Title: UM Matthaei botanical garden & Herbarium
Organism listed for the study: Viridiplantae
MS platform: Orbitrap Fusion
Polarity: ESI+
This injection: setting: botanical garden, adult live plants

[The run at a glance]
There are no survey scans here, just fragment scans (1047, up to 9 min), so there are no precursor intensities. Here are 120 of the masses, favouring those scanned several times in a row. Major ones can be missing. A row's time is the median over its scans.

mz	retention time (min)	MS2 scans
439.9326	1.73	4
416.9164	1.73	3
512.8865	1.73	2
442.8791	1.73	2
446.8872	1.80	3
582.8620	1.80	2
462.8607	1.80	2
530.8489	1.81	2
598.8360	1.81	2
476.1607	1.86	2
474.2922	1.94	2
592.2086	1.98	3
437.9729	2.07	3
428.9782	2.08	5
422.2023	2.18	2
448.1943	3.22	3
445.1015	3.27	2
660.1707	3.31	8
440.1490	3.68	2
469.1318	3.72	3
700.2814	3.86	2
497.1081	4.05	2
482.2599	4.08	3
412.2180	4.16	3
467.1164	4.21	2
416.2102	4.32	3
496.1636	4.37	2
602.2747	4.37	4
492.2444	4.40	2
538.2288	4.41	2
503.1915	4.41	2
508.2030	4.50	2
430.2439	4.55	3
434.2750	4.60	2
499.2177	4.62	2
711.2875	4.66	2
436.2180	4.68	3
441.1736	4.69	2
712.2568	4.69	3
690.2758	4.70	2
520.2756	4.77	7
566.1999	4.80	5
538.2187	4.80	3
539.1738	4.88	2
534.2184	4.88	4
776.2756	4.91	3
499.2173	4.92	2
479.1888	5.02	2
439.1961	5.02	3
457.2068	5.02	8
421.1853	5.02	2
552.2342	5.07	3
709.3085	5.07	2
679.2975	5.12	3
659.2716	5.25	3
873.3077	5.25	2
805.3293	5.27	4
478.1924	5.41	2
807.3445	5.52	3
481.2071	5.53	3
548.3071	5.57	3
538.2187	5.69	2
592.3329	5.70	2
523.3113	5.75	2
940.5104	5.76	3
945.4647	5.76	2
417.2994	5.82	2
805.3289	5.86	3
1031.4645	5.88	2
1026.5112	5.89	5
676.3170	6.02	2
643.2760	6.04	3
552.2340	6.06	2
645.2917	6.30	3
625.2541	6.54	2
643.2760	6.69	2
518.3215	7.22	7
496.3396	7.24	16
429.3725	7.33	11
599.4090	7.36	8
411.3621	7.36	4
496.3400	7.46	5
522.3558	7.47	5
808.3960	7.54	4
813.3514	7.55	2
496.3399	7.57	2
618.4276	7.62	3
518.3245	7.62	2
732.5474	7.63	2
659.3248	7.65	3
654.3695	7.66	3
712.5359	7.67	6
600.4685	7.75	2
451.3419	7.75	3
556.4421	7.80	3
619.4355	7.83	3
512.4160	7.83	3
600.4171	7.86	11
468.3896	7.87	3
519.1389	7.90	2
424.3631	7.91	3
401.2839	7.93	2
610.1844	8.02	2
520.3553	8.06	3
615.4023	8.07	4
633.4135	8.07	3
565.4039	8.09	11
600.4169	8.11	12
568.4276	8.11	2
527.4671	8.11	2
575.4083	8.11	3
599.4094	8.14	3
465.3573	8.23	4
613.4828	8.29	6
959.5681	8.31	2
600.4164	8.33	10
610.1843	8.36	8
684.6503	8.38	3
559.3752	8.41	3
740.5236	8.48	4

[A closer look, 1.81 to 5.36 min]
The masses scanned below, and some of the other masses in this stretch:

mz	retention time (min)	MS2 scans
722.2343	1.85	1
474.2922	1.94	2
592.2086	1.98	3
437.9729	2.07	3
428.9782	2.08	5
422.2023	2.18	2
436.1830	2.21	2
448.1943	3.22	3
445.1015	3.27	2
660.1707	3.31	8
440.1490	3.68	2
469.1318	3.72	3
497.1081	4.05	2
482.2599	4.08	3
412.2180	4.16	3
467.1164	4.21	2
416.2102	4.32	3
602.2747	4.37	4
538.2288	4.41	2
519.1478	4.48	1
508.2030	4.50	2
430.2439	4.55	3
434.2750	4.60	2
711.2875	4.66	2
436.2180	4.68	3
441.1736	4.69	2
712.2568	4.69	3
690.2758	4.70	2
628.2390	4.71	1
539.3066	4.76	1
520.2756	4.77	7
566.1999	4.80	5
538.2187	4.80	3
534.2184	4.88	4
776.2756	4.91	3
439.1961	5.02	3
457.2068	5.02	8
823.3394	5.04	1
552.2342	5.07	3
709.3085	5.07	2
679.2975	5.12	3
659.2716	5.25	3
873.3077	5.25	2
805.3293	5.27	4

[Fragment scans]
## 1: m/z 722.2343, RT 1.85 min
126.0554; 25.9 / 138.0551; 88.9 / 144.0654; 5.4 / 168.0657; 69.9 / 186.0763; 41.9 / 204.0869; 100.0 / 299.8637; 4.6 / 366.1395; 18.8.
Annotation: Ion formula C26H44NO22+; adduct and structure open. Likely class: Organooxygen compounds.
Fragment ions:
- 126.0554 C6H8NO2+
- 138.0551 C7H8NO2+
- 144.0654 C6H10NO3+
- 168.0657 C8H10NO3+
- 186.0763 C8H12NO4+
- 204.0869 C8H14NO5+
- 366.1395 C14H24NO10+

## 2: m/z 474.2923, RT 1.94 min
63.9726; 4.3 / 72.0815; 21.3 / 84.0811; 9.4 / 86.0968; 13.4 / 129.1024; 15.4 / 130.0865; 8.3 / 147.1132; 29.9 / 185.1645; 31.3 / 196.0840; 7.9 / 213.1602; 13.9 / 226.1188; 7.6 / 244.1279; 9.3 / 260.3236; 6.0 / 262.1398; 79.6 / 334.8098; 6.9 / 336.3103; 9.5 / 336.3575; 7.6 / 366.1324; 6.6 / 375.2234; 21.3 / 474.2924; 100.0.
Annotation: C21H40N5O7+; most likely C21H39N5O7 as [M+H]+. No structure assigned.
Fragment ions:
- 72.0815 C4H10N+
- 84.0811 C5H10N+
- 86.0968 C5H12N+
- 129.1024 C6H13N2O+
- 130.0865 C6H12NO2+
- 147.1132 C6H15N2O2+
- 185.1645 C10H21N2O+
- 196.0840 C7H10N5O2+
- 213.1602 C11H21N2O2+
- 226.1188 C10H16N3O3+
- 262.1398 C10H20N3O5+
- 375.2234 C16H31N4O6+
- 474.2924 C21H40N5O7+ (precursor)

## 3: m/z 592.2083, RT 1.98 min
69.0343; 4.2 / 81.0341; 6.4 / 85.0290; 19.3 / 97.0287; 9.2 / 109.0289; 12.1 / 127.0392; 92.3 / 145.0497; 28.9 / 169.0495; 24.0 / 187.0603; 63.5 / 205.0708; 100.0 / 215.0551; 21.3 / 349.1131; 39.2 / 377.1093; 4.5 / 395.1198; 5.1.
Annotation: C21H38NO18+; most likely C21H34O18 as [M+NH4]+. No structure assigned.
Fragment ions:
- 69.0343 C4H5O+
- 81.0341 C5H5O+
- 85.0290 C4H5O2+
- 97.0287 C5H5O2+
- 109.0289 C6H5O2+
- 127.0392 C6H7O3+
- 145.0497 C6H9O4+
- 169.0495 C8H9O4+
- 187.0603 C8H11O5+
- 205.0708 C8H13O6+
- 215.0551 C9H11O6+
- 349.1131 C14H21O10+
- 395.1198 C15H23O12+

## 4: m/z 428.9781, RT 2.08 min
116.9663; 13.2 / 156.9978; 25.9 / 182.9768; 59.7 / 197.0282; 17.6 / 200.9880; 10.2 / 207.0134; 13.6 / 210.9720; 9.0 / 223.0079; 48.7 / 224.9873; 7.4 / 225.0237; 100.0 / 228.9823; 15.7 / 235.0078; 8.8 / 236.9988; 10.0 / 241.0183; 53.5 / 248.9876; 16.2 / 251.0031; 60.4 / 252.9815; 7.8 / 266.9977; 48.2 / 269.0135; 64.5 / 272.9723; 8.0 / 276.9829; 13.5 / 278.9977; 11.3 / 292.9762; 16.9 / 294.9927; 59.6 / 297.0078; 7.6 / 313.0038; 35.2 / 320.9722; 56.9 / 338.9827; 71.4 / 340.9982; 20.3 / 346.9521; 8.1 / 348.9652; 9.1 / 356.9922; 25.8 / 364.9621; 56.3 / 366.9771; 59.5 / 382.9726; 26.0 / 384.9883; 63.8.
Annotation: Precursor loses CO2 to 384.9883, CH2O2 to 382.9726, CH2O2 + H2O to 364.9621. Formula: undetermined. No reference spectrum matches.

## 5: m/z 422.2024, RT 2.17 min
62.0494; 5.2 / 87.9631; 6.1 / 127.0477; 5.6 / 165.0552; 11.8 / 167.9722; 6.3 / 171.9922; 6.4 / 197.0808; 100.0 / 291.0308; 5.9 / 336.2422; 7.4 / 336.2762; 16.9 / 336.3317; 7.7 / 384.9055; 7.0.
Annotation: C18H32NO10+; most likely C18H28O10 as [M+NH4]+. No structure assigned. A better scan would help confirm this.
Fragment ions:
- 165.0552 C9H9O3+
- 197.0808 C10H13O4+

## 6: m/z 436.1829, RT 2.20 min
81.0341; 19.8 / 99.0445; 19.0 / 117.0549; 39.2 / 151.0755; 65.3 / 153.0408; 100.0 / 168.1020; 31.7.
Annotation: Fragments with one fitting formula: 117.0549 C5H9O3+, 99.0445 C5H7O2+, 81.0341 C5H5O+. Formula: undetermined. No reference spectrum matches.

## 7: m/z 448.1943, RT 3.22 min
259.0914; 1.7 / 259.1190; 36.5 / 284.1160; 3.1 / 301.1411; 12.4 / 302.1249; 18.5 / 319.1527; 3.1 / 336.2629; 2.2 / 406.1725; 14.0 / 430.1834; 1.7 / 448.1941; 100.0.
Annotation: C19H26N7O6+; most likely C19H25N7O6 as [M+H]+. No structure assigned.
Fragment ions:
- 302.1249 C14H16N5O3+
- 319.1527 C14H19N6O3+
- 406.1725 C18H24N5O6+
- 430.1834 C19H24N7O5+
- 448.1941 C19H26N7O6+ (precursor)
Ranked candidates for C19H25N7O6 [M+H]+:
- NC1=NC2NCC(CNc3ccc(C(=O)NC(CCC(=O)O)C(=O)O)cc3)NC2C(=O)N1: 0.57
- other: 0.43

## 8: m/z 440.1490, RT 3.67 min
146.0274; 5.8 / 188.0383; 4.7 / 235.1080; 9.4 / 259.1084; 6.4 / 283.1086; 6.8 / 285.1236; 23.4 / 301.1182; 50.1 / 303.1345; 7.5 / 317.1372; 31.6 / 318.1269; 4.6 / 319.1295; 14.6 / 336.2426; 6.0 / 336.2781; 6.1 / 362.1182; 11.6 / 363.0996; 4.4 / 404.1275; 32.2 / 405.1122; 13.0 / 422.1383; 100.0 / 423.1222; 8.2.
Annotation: C19H26N3O7S+; most likely C19H25N3O7S as [M+H]+. No structure assigned.
Fragment ions:
- 146.0274 C5H8NO2S+
- 188.0383 C7H10NO3S+
- 235.1080 C12H15N2O3+
- 259.1084 C14H15N2O3+
- 283.1086 C16H15N2O3+
- 285.1236 C16H17N2O3+
- 301.1182 C16H17N2O4+
- 303.1345 C16H19N2O4+
- 317.1372 C16H19N3O4+•
- 318.1269 C16H20N3O2S+
- 319.1295 C16H19N2O5+
- 362.1182 C17H20N3O4S+
- 404.1275 C19H22N3O5S+
- 405.1122 C19H21N2O6S+
- 422.1383 C19H24N3O6S+
- 423.1222 C19H23N2O7S+

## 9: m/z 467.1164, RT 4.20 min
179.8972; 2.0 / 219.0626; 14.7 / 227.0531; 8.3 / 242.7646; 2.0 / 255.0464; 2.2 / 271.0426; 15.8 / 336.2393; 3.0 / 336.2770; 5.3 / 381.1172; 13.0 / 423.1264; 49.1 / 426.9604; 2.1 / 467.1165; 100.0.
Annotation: C19H24NaO12+; most likely C19H24O12 as [M+Na]+. No structure assigned.
Fragment ions:
- 219.0626 C10H12NaO4+
- 227.0531 C8H12NaO6+
- 271.0426 C9H12NaO8+
- 381.1172 C16H22NaO9+
- 423.1264 C18H24NaO10+
- 467.1165 C19H24NaO12+ (precursor)

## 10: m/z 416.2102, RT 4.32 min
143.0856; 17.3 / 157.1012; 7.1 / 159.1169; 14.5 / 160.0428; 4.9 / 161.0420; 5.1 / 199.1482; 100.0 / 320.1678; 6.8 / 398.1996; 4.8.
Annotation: Formula only (level 4): ion C20H34NO6S+; adduct uncertain.
Fragment ions:
- 143.0856 C11H11+
- 157.1012 C12H13+
- 159.1169 C12H15+
- 160.0428 C6H10NO2S+
- 161.0420 C10H9S+
- 199.1482 C15H19+
- 320.1678 C18H26NO2S+
- 398.1996 C20H32NO5S+

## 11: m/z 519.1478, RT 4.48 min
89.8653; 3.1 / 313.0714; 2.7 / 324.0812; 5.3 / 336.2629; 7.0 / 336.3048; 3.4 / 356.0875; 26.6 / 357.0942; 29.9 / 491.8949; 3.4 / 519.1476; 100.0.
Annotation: C23H28NaO12+; most likely C23H28O12 as [M+Na]+. No structure assigned.
Fragment ions:
- 313.0714 C17H13O6+
- 324.0812 C13H17NaO8+•
- 356.0875 C17H17NaO7+•
- 357.0942 C17H18NaO7+
- 519.1476 C23H28NaO12+ (precursor)

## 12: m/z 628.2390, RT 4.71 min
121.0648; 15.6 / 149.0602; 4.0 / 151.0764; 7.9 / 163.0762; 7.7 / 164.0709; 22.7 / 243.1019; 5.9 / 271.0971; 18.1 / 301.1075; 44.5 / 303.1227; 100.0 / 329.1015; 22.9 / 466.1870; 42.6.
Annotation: C32H38NO12+; most likely C32H37NO12 as [M+H]+. No structure assigned.
Fragment ions:
- 121.0648 C8H9O+
- 149.0602 C9H9O2+
- 151.0764 C9H11O2+
- 163.0762 C10H11O2+
- 164.0709 C9H10NO2+
- 243.1019 C15H15O3+
- 271.0971 C16H15O4+
- 301.1075 C17H17O5+
- 303.1227 C17H19O5+
- 329.1015 C18H17O6+
- 466.1870 C26H28NO7+

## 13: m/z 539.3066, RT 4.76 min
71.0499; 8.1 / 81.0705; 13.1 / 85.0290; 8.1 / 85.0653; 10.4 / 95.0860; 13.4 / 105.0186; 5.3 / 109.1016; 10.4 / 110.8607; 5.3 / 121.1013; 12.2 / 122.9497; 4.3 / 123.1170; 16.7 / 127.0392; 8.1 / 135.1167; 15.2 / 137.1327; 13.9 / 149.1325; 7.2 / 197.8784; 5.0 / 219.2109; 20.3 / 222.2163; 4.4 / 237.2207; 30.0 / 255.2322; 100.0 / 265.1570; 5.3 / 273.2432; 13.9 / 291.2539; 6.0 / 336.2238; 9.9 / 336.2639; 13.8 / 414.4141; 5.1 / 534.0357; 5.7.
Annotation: C25H47O12+; most likely C25H46O12 as [M+H]+. No structure assigned.
Fragment ions:
- 71.0499 C4H7O+
- 81.0705 C6H9+
- 85.0290 C4H5O2+
- 85.0653 C5H9O+
- 95.0860 C7H11+
- 105.0186 C3H5O4+
- 109.1016 C8H13+
- 121.1013 C9H13+
- 123.1170 C9H15+
- 127.0392 C6H7O3+
- 135.1167 C10H15+
- 137.1327 C10H17+
- 149.1325 C11H17+
- 219.2109 C16H27+
- 237.2207 C16H29O+
- 255.2322 C16H31O2+
- 273.2432 C16H33O3+
- 291.2539 C16H35O4+

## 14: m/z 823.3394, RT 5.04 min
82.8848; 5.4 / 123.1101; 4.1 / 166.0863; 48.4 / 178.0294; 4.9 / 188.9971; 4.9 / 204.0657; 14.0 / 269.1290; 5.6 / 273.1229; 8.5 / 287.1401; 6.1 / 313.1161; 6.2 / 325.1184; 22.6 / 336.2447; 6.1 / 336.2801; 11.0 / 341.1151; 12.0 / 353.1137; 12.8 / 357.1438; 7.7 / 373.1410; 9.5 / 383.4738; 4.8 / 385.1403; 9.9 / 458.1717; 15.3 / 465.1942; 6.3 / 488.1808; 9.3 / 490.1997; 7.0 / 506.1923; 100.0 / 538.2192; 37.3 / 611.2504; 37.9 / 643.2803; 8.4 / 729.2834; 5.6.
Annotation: C41H51N4O14+; most likely C41H50N4O14 as [M+H]+. No structure assigned.
Fragment ions:
- 166.0863 C9H12NO2+
- 204.0657 C11H10NO3+
- 269.1290 C16H17N2O2+
- 273.1229 C15H17N2O3+
- 287.1401 C16H19N2O3+
- 325.1184 C18H17N2O4+
- 336.2447 C22H30N3+
- 341.1151 C18H17N2O5+
- 353.1137 C19H17N2O5+
- 357.1438 C19H21N2O5+
- 373.1410 C19H21N2O6+
- 385.1403 C20H21N2O6+
- 458.1717 C26H24N3O5+
- 488.1808 C27H26N3O6+
- 506.1923 C27H28N3O7+
- 538.2192 C28H32N3O8+
- 643.2803 C40H39N2O6+

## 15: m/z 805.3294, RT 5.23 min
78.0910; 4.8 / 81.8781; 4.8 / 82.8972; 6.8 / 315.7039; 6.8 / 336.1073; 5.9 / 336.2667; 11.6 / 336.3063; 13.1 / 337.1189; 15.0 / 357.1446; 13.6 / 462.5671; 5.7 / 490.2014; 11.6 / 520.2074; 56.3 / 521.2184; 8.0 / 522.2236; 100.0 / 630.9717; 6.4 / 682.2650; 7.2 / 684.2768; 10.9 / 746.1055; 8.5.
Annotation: C41H49N4O13+; most likely C41H48N4O13 as [M+H]+. No structure assigned.
Fragment ions:
- 336.1073 C16H18NO7+
- 336.2667 C21H36O3+•
- 337.1189 C19H17N2O4+
- 357.1446 C19H21N2O5+
- 490.2014 C32H28NO4+
- 520.2074 C28H30N3O7+
- 522.2236 C28H32N3O7+
- 682.2650 C39H40NO10+
- 684.2768 C34H42N3O12+

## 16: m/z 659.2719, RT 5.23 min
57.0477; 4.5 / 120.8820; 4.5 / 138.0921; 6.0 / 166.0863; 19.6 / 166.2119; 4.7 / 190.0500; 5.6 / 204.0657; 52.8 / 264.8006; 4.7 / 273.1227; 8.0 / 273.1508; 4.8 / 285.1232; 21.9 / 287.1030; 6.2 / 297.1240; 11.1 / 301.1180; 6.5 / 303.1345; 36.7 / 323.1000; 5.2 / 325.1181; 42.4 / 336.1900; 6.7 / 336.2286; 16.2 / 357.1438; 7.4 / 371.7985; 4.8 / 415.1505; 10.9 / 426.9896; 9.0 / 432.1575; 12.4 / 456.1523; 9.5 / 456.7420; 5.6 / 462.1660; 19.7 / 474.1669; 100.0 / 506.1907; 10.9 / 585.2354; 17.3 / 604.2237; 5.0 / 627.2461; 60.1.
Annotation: Level 3: related to the [M+H]+ ion of Ep-PxB-6, C=CC1=C(C)C(=Cc2[nH]c(C3c4[nH]c(Cc5[nH]c(C=O)c(C)c5CCO)c(C)c4C(=O)C3C(=O)OC)c(CCC(=O)O)c2C)NC1=O, with +O (+15.9949 Da). Formula C35H38N4O9, [M+H]+. The scaffold is a hypothesis.
Fragment ions:
- 138.0921 C8H12NO+
- 166.0863 C9H12NO2+
- 190.0500 C10H8NO3+
- 204.0657 C11H10NO3+
- 273.1227 C15H17N2O3+
- 285.1232 C16H17N2O3+
- 287.1030 C15H15N2O4+
- 297.1240 C17H17N2O3+
- 301.1180 C16H17N2O4+
- 303.1345 C16H19N2O4+
- 323.1000 C13H15N4O6+
- 325.1181 C18H17N2O4+
- 357.1438 C19H21N2O5+
- 415.1505 C21H23N2O7+
- 462.1660 C25H24N3O6+
- 474.1669 C26H24N3O6+
- 585.2354 C32H33N4O7+
- 627.2461 C34H35N4O8+

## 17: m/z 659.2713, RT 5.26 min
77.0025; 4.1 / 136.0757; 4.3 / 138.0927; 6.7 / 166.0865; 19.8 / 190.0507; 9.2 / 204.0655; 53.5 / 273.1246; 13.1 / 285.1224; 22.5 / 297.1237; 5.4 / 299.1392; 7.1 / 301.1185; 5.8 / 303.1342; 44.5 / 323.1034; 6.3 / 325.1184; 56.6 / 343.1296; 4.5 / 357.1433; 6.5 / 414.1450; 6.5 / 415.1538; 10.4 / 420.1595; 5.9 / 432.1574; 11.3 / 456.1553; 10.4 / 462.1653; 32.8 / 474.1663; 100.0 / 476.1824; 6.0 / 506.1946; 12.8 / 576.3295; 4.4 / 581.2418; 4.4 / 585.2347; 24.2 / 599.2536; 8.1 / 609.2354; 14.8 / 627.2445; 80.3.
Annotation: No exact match. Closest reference: Ep-PxB-6, C=CC1=C(C)C(=Cc2[nH]c(C3c4[nH]c(Cc5[nH]c(C=O)c(C)c5CCO)c(C)c4C(=O)C3C(=O)OC)c(CCC(=O)O)c2C)NC1=O ([M+H]+ 643.2762), shifted by +15.9949 (+O). Formula C35H38N4O9, [M+H]+. Suggests an extra oxygen (hydroxylated or oxidized form). Treat the relationship as a lead only.
Fragment ions:
- 136.0757 C8H10NO+
- 166.0865 C9H12NO2+
- 190.0507 C10H8NO3+
- 204.0655 C11H10NO3+
- 273.1246 C15H17N2O3+
- 285.1224 C13H19NO6+•
- 297.1237 C17H17N2O3+
- 299.1392 C17H19N2O3+
- 301.1185 C16H17N2O4+
- 303.1342 C16H19N2O4+
- 323.1034 C18H15N2O4+
- 325.1184 C18H17N2O4+
- 343.1296 C18H19N2O5+
- 414.1450 C24H20N3O4+
- 415.1538 C26H23O5+
- 420.1595 C28H22NO3+
- 456.1553 C26H22N3O5+
- 462.1653 C25H24N3O6+
- 474.1663 C26H24N3O6+
- 585.2347 C32H33N4O7+
- 609.2354 C34H33N4O7+
- 627.2445 C34H35N4O8+

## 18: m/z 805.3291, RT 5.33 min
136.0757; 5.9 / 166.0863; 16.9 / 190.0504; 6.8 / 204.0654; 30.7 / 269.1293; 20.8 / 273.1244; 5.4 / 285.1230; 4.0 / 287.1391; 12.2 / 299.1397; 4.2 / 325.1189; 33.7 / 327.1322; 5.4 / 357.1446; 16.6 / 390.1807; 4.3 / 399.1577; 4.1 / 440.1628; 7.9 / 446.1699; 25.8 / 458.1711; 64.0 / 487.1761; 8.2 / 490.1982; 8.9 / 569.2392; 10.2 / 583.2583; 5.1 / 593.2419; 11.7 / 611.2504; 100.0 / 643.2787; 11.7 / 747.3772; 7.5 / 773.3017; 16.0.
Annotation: Tentative: Ep-PxB-5 (C41H48N4O13, [M+H]+), C=CC1=C(C)C(=Cc2[nH]c(C3c4[nH]c(Cc5[nH]c(C=O)c(C)c5CCOC5OC(CO)C(O)C(O)C5O)c(C)c4C(=O)C3C(=O)OC)c(CCC(=O)O)c2C)NC1=O, or a close isomer.
Fragment ions:
- 136.0757 C8H10NO+
- 166.0863 C9H12NO2+
- 190.0504 C10H8NO3+
- 204.0654 C11H10NO3+
- 269.1293 C16H17N2O2+
- 273.1244 C15H17N2O3+
- 287.1391 C16H19N2O3+
- 299.1397 C17H19N2O3+
- 325.1189 C18H17N2O4+
- 357.1446 C19H21N2O5+
- 390.1807 C23H24N3O3+
- 458.1711 C26H24N3O5+
- 490.1982 C27H28N3O6+
- 643.2787 C35H39N4O8+
- 773.3017 C40H45N4O12+

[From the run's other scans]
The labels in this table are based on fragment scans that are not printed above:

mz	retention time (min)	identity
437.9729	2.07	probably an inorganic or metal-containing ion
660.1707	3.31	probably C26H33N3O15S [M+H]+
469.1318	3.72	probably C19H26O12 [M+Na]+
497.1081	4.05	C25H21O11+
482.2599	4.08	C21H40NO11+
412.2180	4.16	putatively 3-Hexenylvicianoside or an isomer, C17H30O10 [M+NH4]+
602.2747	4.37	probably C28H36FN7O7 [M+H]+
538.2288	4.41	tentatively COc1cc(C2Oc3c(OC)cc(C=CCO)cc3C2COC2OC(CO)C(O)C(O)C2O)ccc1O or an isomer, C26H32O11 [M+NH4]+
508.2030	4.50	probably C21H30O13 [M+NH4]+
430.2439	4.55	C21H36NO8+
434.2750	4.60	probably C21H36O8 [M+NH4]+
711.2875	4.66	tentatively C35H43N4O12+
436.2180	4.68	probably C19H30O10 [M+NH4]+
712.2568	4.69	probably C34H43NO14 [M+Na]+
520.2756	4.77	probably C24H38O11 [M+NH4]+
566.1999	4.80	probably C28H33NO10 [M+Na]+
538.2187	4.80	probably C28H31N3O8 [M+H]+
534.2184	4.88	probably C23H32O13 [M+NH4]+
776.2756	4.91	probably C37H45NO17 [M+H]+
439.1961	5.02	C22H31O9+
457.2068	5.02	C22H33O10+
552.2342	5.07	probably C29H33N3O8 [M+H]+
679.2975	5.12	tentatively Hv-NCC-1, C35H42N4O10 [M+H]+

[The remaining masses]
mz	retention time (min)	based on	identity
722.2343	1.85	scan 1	C26H44NO22+
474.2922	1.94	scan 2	probably C21H39N5O7 [M+H]+
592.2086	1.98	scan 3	probably C21H34O18 [M+NH4]+
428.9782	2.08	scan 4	no label
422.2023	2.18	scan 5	probably C18H28O10 [M+NH4]+
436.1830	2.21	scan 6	no label
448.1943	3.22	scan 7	probably C19H25N7O6 [M+H]+
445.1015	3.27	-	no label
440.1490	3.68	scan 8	probably C19H25N3O7S [M+H]+
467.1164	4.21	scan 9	probably C19H24O12 [M+Na]+
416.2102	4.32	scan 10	C20H34NO6S+
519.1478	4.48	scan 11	probably C23H28O12 [M+Na]+
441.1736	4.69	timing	probably [M+Na]+ of the molecule that gives 436.2180 (C19H30O10)
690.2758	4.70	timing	probably [M+H]+ of the molecule that gives 712.2568 (C34H43NO14)
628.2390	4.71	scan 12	probably C32H37NO12 [M+H]+
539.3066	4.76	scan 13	probably C25H46O12 [M+H]+
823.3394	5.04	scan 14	probably C41H50N4O14 [M+H]+
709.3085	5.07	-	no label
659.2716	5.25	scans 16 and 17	probably C35H38N4O9 [M+H]+
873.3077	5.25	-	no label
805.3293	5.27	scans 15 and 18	tentatively Ep-PxB-5 or an isomer, C41H48N4O13 [M+H]+

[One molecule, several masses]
- At 4.68 min, 2 masses probably come from one molecule, C19H30O10: 436.2180 [M+NH4]+ and 441.1736 [M+Na]+.
- At 4.69 min, 2 masses probably come from one molecule, C34H43NO14: 712.2568 [M+Na]+ and 690.2758 [M+H]+.